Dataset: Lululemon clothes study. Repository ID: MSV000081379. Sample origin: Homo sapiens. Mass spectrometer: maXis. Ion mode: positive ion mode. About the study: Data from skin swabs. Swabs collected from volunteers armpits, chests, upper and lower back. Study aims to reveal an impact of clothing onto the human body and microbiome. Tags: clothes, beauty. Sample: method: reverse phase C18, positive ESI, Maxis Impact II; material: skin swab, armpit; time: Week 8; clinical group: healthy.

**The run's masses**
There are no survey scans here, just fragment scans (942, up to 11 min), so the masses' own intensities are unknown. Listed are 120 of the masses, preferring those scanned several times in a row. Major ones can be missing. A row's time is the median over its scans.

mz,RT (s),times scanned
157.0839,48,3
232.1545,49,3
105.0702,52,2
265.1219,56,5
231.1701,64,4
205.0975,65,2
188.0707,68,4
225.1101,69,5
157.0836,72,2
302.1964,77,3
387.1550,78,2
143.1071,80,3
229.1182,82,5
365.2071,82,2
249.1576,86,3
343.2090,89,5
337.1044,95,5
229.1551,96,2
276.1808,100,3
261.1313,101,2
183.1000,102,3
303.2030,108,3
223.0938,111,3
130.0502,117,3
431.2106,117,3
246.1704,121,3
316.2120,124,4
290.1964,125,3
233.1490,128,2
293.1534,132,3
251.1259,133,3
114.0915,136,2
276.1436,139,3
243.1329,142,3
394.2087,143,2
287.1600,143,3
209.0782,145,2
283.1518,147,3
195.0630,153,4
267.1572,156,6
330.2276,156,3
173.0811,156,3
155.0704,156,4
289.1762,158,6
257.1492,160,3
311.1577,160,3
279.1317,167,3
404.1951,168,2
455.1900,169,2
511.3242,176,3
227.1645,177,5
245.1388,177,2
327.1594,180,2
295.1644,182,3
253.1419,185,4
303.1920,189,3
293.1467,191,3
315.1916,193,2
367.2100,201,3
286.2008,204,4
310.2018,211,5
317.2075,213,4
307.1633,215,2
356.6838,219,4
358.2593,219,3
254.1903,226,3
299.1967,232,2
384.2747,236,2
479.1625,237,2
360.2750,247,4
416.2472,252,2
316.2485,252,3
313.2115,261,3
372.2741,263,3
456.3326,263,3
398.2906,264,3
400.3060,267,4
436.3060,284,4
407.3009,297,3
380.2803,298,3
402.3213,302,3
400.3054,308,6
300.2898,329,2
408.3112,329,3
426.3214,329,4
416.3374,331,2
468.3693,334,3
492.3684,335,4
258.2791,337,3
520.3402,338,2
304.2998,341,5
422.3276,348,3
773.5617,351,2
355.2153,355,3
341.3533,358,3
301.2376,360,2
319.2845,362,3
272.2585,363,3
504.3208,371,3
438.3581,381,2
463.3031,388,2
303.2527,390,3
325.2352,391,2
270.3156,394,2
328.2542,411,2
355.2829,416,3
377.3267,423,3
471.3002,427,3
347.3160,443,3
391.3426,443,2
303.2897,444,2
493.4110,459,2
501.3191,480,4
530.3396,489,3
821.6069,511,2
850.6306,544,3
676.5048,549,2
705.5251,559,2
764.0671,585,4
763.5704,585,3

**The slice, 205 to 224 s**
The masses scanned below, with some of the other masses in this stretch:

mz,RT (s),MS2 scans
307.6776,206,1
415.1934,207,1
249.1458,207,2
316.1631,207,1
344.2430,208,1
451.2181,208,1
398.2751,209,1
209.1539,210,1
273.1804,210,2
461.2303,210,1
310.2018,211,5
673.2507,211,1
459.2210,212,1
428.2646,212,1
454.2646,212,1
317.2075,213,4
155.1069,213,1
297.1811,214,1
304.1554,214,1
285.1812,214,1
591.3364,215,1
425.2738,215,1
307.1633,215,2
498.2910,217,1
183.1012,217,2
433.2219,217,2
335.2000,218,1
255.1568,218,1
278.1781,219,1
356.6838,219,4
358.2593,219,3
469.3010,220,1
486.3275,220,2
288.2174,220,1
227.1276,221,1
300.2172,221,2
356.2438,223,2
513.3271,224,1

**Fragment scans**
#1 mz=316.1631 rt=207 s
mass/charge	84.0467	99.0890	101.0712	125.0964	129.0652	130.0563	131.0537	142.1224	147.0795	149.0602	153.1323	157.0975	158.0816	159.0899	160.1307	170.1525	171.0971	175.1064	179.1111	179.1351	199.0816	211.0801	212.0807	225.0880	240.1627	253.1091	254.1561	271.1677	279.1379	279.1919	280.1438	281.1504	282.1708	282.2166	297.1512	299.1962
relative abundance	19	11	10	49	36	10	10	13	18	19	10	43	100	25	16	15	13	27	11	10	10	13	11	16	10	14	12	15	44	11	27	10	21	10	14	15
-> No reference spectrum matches. No formula scored well. Neutral losses: 2 H2O to 280.1438. Fragments with one fitting formula: 101.0712 C4H9N2O+.

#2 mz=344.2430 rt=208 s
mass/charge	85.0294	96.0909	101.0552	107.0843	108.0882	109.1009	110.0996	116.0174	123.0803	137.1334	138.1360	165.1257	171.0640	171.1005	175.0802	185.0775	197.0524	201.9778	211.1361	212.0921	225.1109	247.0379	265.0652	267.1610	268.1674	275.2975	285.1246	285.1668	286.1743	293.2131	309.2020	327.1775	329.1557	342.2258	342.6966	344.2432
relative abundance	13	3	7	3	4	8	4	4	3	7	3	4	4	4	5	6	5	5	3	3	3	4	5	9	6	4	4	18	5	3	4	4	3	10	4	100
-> Ion formula probably C18H34NO5+. This scan alone may not settle the call.

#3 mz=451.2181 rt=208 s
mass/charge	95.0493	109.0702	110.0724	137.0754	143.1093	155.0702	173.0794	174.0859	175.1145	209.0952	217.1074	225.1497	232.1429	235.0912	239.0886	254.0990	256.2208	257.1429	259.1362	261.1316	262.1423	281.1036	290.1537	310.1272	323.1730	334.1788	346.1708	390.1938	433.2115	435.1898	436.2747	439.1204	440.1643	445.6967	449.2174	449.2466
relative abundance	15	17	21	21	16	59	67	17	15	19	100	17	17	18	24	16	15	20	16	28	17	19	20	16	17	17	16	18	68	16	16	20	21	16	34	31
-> C20H35O11+; most likely C20H34O11 as [M+H]+. No structure assigned. Likely class: Carboxylic acids and derivatives. This scan alone may not settle the call.
Candidates for C20H34O11 [M+H]+, with the chance of each:
  O=C(O)CCCCC(=O)OCCOCCOC(=O)CCCCC(=O)OCCOCCO (in silico), p=0.06
  O=C(CCCCC(=O)OCCOCCOC(=O)CCCCC(=O)OCCO)OCCO (in silico), p=0.05
  not listed, p=0.89
Peak formulas, by exact mass:
  95.0493 = C6H7O+
  155.0702 = C8H11O3+
  173.0794 = C8H13O4+
  209.0952 = C15H13O+
  217.1074 = C10H17O5+
  225.1497 = C13H21O3+
  261.1316 = C12H21O6+
  323.1730 = C14H27O8+
  433.2115 = C20H33O10+
  435.1898 = C19H31O11+

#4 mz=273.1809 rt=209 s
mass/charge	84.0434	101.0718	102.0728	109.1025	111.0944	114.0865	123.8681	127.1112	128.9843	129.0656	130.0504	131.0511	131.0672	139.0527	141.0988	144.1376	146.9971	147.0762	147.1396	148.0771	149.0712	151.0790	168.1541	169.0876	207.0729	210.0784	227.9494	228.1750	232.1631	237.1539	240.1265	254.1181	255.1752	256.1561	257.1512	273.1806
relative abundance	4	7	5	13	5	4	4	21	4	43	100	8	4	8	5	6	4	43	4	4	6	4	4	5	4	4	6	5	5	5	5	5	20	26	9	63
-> [M+H]+ of C13H24N2O4; probably N-octanoylglutamine, CCCCCCCC(=O)NC(CCC(N)=O)C(=O)O or a near isomer. Likely class: Carboxylic acids and derivatives.
Candidates for C13H24N2O4 [M+H]+, with the chance of each:
  N-octanoylglutamine, CCCCCCCC(=O)NC(CCC(N)=O)C(=O)O, p=0.31
  CC(C)CCCCC(=O)NC(CCC(N)=O)C(=O)O (in silico), p=0.04
  not listed, p=0.65
Peak formulas, by exact mass:
  101.0718 = C4H9N2O+
  109.1025 = C8H13+
  127.1112 = C8H15O+
  129.0656 = C5H9N2O2+
  130.0504 = C5H8NO3+
  139.0527 = C11H7+
  144.1376 = C8H18NO+
  147.0762 = C5H11N2O3+
  149.0712 = C8H9N2O+
  169.0876 = C9H13O3+
  256.1561 = C13H22NO4+
  257.1512 = C12H21N2O4+
  273.1806 = C13H25N2O4+ (precursor)

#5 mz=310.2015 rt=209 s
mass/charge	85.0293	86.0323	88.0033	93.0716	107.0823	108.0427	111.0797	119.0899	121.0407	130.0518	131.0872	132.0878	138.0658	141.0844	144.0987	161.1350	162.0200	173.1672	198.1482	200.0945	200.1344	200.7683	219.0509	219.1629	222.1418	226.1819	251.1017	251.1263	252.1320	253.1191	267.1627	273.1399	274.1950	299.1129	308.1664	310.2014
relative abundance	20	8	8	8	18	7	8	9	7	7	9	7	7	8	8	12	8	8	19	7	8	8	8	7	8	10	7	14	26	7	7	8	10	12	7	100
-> Ion formula probably C17H28NO4+.

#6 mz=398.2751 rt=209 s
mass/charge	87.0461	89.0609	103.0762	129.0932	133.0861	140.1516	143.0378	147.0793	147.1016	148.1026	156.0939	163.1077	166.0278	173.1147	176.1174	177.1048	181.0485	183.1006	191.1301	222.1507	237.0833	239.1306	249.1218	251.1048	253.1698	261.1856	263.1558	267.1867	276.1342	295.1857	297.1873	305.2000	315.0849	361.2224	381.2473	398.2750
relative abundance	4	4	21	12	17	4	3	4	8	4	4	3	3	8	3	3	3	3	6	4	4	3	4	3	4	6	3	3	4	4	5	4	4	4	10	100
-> Ion formula probably C18H40NO8+. Another ion of the same compound would help confirm this.

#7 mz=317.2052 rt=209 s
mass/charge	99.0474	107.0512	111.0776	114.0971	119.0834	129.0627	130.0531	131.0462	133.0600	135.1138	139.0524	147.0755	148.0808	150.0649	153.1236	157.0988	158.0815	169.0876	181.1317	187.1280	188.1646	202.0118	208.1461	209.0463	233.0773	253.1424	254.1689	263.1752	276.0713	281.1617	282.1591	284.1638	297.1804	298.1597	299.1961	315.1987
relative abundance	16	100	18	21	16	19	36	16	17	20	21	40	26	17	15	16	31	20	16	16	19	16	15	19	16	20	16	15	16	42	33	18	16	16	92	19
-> Ion formula probably C15H29N2O5+. This scan alone may not settle the call.
Peak formulas, by exact mass:
  119.0834 = C4H11N2O2+
  131.0462 = C4H7N2O3+
  133.0600 = C4H9N2O3+
  135.1138 = C5H15N2O2+
  139.0524 = C11H7+
  147.0755 = C5H11N2O3+
  157.0988 = C7H13N2O2+
  158.0815 = C7H12NO3+
  169.0876 = C9H13O3+
  181.1317 = C10H17N2O+
  188.1646 = C10H22NO2+
  253.1424 = C14H21O4+
  263.1752 = C15H23N2O2+
  299.1961 = C15H27N2O4+

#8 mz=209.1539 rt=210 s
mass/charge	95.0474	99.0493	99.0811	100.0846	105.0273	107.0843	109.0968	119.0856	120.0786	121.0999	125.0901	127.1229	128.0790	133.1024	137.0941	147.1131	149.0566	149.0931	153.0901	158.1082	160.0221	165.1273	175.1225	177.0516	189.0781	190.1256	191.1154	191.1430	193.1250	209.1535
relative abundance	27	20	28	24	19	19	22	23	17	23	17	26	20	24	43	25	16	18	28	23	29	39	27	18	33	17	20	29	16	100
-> Ion formula C13H21O2+; adduct and structure open.

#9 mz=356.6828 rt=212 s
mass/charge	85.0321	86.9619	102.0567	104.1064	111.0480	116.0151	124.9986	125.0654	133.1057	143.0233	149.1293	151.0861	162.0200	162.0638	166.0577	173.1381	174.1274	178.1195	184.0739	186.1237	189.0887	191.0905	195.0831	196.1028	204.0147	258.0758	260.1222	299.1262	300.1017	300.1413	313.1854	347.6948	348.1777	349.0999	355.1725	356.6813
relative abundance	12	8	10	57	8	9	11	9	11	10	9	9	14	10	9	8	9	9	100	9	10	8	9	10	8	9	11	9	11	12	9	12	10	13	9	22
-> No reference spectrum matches. No formula scored well. Fragments with one fitting formula: 104.1064 C5H14NO+, 102.0567 C4H8NO2+. Possible markers: 104.1064 (choline).

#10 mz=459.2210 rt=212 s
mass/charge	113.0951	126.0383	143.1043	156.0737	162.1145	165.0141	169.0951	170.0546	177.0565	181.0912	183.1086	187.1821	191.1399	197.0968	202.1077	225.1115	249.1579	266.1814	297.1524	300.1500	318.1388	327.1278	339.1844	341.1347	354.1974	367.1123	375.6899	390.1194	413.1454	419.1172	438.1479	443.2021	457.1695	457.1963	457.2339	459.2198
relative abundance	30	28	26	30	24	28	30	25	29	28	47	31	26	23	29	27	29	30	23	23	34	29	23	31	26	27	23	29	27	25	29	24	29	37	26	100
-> Ion formula C20H36NaO10+; adduct and structure open. Another ion of the same compound would help confirm this. Much of the strong signal is not assigned to this ion.

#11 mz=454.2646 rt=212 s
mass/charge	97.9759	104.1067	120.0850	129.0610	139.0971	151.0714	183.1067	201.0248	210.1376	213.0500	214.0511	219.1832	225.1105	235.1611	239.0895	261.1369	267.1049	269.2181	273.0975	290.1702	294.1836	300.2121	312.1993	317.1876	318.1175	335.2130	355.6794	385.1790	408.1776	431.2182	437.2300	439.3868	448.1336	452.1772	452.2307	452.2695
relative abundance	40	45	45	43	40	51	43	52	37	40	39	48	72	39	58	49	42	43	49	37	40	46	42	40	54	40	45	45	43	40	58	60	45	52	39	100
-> Ion formula C20H40NO10+; adduct and structure open. This scan alone may not settle the call.

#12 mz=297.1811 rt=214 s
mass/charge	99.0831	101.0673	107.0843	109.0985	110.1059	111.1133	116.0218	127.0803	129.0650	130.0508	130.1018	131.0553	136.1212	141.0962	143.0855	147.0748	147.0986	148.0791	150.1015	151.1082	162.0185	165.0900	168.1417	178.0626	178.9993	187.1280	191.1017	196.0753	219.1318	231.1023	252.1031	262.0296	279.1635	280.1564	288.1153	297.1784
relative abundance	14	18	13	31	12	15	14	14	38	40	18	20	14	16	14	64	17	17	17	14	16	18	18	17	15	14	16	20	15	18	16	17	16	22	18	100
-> Ion formula probably C15H25N2O4+.

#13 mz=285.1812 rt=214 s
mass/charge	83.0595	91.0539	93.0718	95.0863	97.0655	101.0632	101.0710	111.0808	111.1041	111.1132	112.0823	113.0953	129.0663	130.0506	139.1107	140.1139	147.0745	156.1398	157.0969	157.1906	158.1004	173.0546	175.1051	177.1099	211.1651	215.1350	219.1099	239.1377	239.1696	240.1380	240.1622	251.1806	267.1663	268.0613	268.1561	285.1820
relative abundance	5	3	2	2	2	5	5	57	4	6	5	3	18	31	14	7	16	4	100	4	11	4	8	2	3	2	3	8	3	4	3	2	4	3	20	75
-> Ion formula C14H25N2O4+; adduct and structure open. Likely class: Carboxylic acids and derivatives.
Peak formulas, by exact mass:
  83.0595 = C4H7N2+
  101.0710 = C4H9N2O+
  111.0808 = C7H11O+
  129.0663 = C5H9N2O2+
  130.0506 = C5H8NO3+
  139.1107 = C9H15O+
  156.1398 = C9H18NO+
  157.0969 = C7H13N2O2+
  173.0546 = C6H9N2O4+
  239.1377 = C12H19N2O3+
  268.1561 = C14H22NO4+
  285.1820 = C14H25N2O4+ (precursor)

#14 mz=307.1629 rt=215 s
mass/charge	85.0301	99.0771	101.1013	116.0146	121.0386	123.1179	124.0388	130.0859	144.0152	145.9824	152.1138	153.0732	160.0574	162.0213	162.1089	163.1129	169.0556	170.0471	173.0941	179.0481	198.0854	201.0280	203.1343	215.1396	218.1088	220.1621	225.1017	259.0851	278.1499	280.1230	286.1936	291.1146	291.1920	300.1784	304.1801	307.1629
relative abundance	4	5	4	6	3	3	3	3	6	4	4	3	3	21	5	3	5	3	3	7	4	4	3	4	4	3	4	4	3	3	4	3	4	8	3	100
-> Ion formula C14H24N2NaO4+; adduct and structure open. Another ion of the same compound would help confirm this.

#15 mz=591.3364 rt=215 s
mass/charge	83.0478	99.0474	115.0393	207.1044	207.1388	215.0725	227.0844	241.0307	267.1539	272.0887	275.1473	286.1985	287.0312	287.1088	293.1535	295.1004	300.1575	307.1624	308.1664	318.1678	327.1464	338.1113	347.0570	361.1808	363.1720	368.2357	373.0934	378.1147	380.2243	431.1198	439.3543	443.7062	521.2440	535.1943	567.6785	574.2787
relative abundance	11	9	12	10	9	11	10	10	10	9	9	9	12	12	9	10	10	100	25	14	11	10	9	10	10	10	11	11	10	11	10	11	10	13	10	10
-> C28H48N4NaO8+; most likely C14H24N2O4 as [2M+Na]+. No structure assigned. Likely class: Carboxylic acids and derivatives. Another ion of the same compound would help confirm this.
Peak formulas, by exact mass:
  115.0393 = C5H7O3+
  207.1388 = C13H19O2+
  363.1720 = C13H28N2NaO8+
  378.1147 = C16H21NNaO8+

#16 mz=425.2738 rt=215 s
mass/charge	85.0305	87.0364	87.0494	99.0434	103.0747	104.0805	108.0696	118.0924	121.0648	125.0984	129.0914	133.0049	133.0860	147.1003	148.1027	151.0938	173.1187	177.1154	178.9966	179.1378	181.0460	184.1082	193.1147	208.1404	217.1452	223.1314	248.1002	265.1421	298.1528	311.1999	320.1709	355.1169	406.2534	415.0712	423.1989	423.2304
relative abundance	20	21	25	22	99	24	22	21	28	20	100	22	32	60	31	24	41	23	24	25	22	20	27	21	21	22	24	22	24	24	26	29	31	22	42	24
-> Ion formula probably C20H41O9+.

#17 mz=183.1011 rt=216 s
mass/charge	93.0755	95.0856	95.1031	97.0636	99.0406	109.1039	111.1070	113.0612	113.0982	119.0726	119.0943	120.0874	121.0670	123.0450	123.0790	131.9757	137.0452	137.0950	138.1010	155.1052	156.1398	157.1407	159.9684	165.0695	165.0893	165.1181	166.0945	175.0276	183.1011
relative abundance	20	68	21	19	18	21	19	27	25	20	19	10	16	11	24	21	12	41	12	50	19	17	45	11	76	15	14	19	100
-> C10H15O3+; most likely C10H14O3 as [M+H]+. No structure assigned.

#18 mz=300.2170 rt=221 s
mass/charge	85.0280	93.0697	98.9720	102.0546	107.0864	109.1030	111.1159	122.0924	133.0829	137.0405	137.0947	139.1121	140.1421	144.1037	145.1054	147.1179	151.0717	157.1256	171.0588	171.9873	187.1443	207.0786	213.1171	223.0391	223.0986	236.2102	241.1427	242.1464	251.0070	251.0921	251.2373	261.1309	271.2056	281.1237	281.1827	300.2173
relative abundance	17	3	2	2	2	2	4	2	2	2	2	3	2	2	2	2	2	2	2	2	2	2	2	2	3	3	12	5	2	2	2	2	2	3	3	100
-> [M+H]+ of CAR 9:1, C16H29NO4 (rule-based lipid annotation).
Peak formulas, by exact mass:
  85.0280 = C4H5O2+
  93.0697 = C7H9+
  102.0546 = C4H8NO2+
  107.0864 = C8H11+
  109.1030 = C8H13+
  111.1159 = C8H15+
  137.0947 = C9H13O+
  139.1121 = C9H15O+
  140.1421 = C9H18N+
  144.1037 = C7H14NO2+
  147.1179 = C11H15+
  241.1427 = C13H21O4+
  300.2173 = C16H30NO4+ (precursor)

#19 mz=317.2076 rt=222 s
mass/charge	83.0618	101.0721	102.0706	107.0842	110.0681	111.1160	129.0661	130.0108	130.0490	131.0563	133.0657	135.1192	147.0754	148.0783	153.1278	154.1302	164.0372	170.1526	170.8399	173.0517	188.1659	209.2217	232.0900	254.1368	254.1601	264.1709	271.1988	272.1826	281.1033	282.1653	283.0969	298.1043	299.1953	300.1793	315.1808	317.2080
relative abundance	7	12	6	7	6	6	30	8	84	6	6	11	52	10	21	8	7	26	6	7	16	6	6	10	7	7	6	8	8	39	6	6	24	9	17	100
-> C15H29N2O5+; most likely C15H28N2O5 as [M+H]+. No structure assigned. Likely class: Carboxylic acids and derivatives.
Candidates for C15H28N2O5 [M+H]+, with the chance of each:
  3-hydroxydecanoyl glutamine, CCCCCCCC(O)CC(=O)NC(CCC(N)=O)C(=O)O (in silico), p=0.09
  NC(=O)CCC(NC(=O)CCCCCCCCCO)C(=O)O (in silico), p=0.04
  not listed, p=0.87
Peak formulas, by exact mass:
  83.0618 = C4H7N2+
  101.0721 = C4H9N2O+
  107.0842 = C8H11+
  111.1160 = C8H15+
  129.0661 = C5H9N2O2+
  130.0490 = C5H8NO3+
  133.0657 = C9H9O+
  147.0754 = C5H11N2O3+
  153.1278 = C10H17O+
  170.1526 = C10H20NO+
  188.1659 = C10H22NO2+
  254.1368 = C13H20NO4+
  271.1988 = C14H27N2O3+
  272.1826 = C14H26NO4+
  299.1953 = C15H27N2O4+
  300.1793 = C15H26NO5+
  317.2080 = C15H29N2O5+ (precursor)

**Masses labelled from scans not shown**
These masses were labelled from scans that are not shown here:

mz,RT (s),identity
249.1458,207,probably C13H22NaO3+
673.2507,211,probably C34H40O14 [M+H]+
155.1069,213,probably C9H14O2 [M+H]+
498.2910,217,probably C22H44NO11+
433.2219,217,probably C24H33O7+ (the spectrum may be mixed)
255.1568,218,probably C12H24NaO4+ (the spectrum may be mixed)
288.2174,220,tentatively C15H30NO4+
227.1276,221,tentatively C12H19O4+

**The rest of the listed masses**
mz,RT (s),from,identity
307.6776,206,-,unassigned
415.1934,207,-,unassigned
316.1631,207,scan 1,unassigned
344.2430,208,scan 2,tentatively C18H34NO5+
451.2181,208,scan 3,probably C20H34O11 [M+H]+
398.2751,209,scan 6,tentatively C18H40NO8+
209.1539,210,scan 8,probably C13H21O2+
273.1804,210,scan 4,"likely N-octanoylglutamine or an isomer, C13H24N2O4 [M+H]+"
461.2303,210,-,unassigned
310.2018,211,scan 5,tentatively C17H28NO4+
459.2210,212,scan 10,probably C20H36NaO10+ (the spectrum may be mixed)
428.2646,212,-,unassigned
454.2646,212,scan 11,probably C20H40NO10+
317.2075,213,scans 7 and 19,probably C15H28N2O5 [M+H]+
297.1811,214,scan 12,tentatively C15H25N2O4+
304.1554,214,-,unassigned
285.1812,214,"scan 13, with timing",probably [M+H]+ of the molecule that gives 591.3364 (C14H24N2O4)
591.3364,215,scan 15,probably C14H24N2O4 [2M+Na]+
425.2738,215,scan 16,tentatively C20H41O9+
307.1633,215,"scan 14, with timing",probably [M+Na]+ of the molecule that gives 591.3364 (C14H24N2O4)
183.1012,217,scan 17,probably C10H14O3 [M+H]+
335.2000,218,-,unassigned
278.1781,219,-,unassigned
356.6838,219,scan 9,unassigned
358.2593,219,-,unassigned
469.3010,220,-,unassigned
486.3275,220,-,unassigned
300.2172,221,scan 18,"CAR 9:1, C16H29NO4 [M+H]+"
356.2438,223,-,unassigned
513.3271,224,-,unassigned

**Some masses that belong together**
- At 215 s, 3 masses probably come from one molecule, C14H24N2O4: 591.3364 [2M+Na]+, 285.1812 [M+H]+ and 307.1633 [M+Na]+.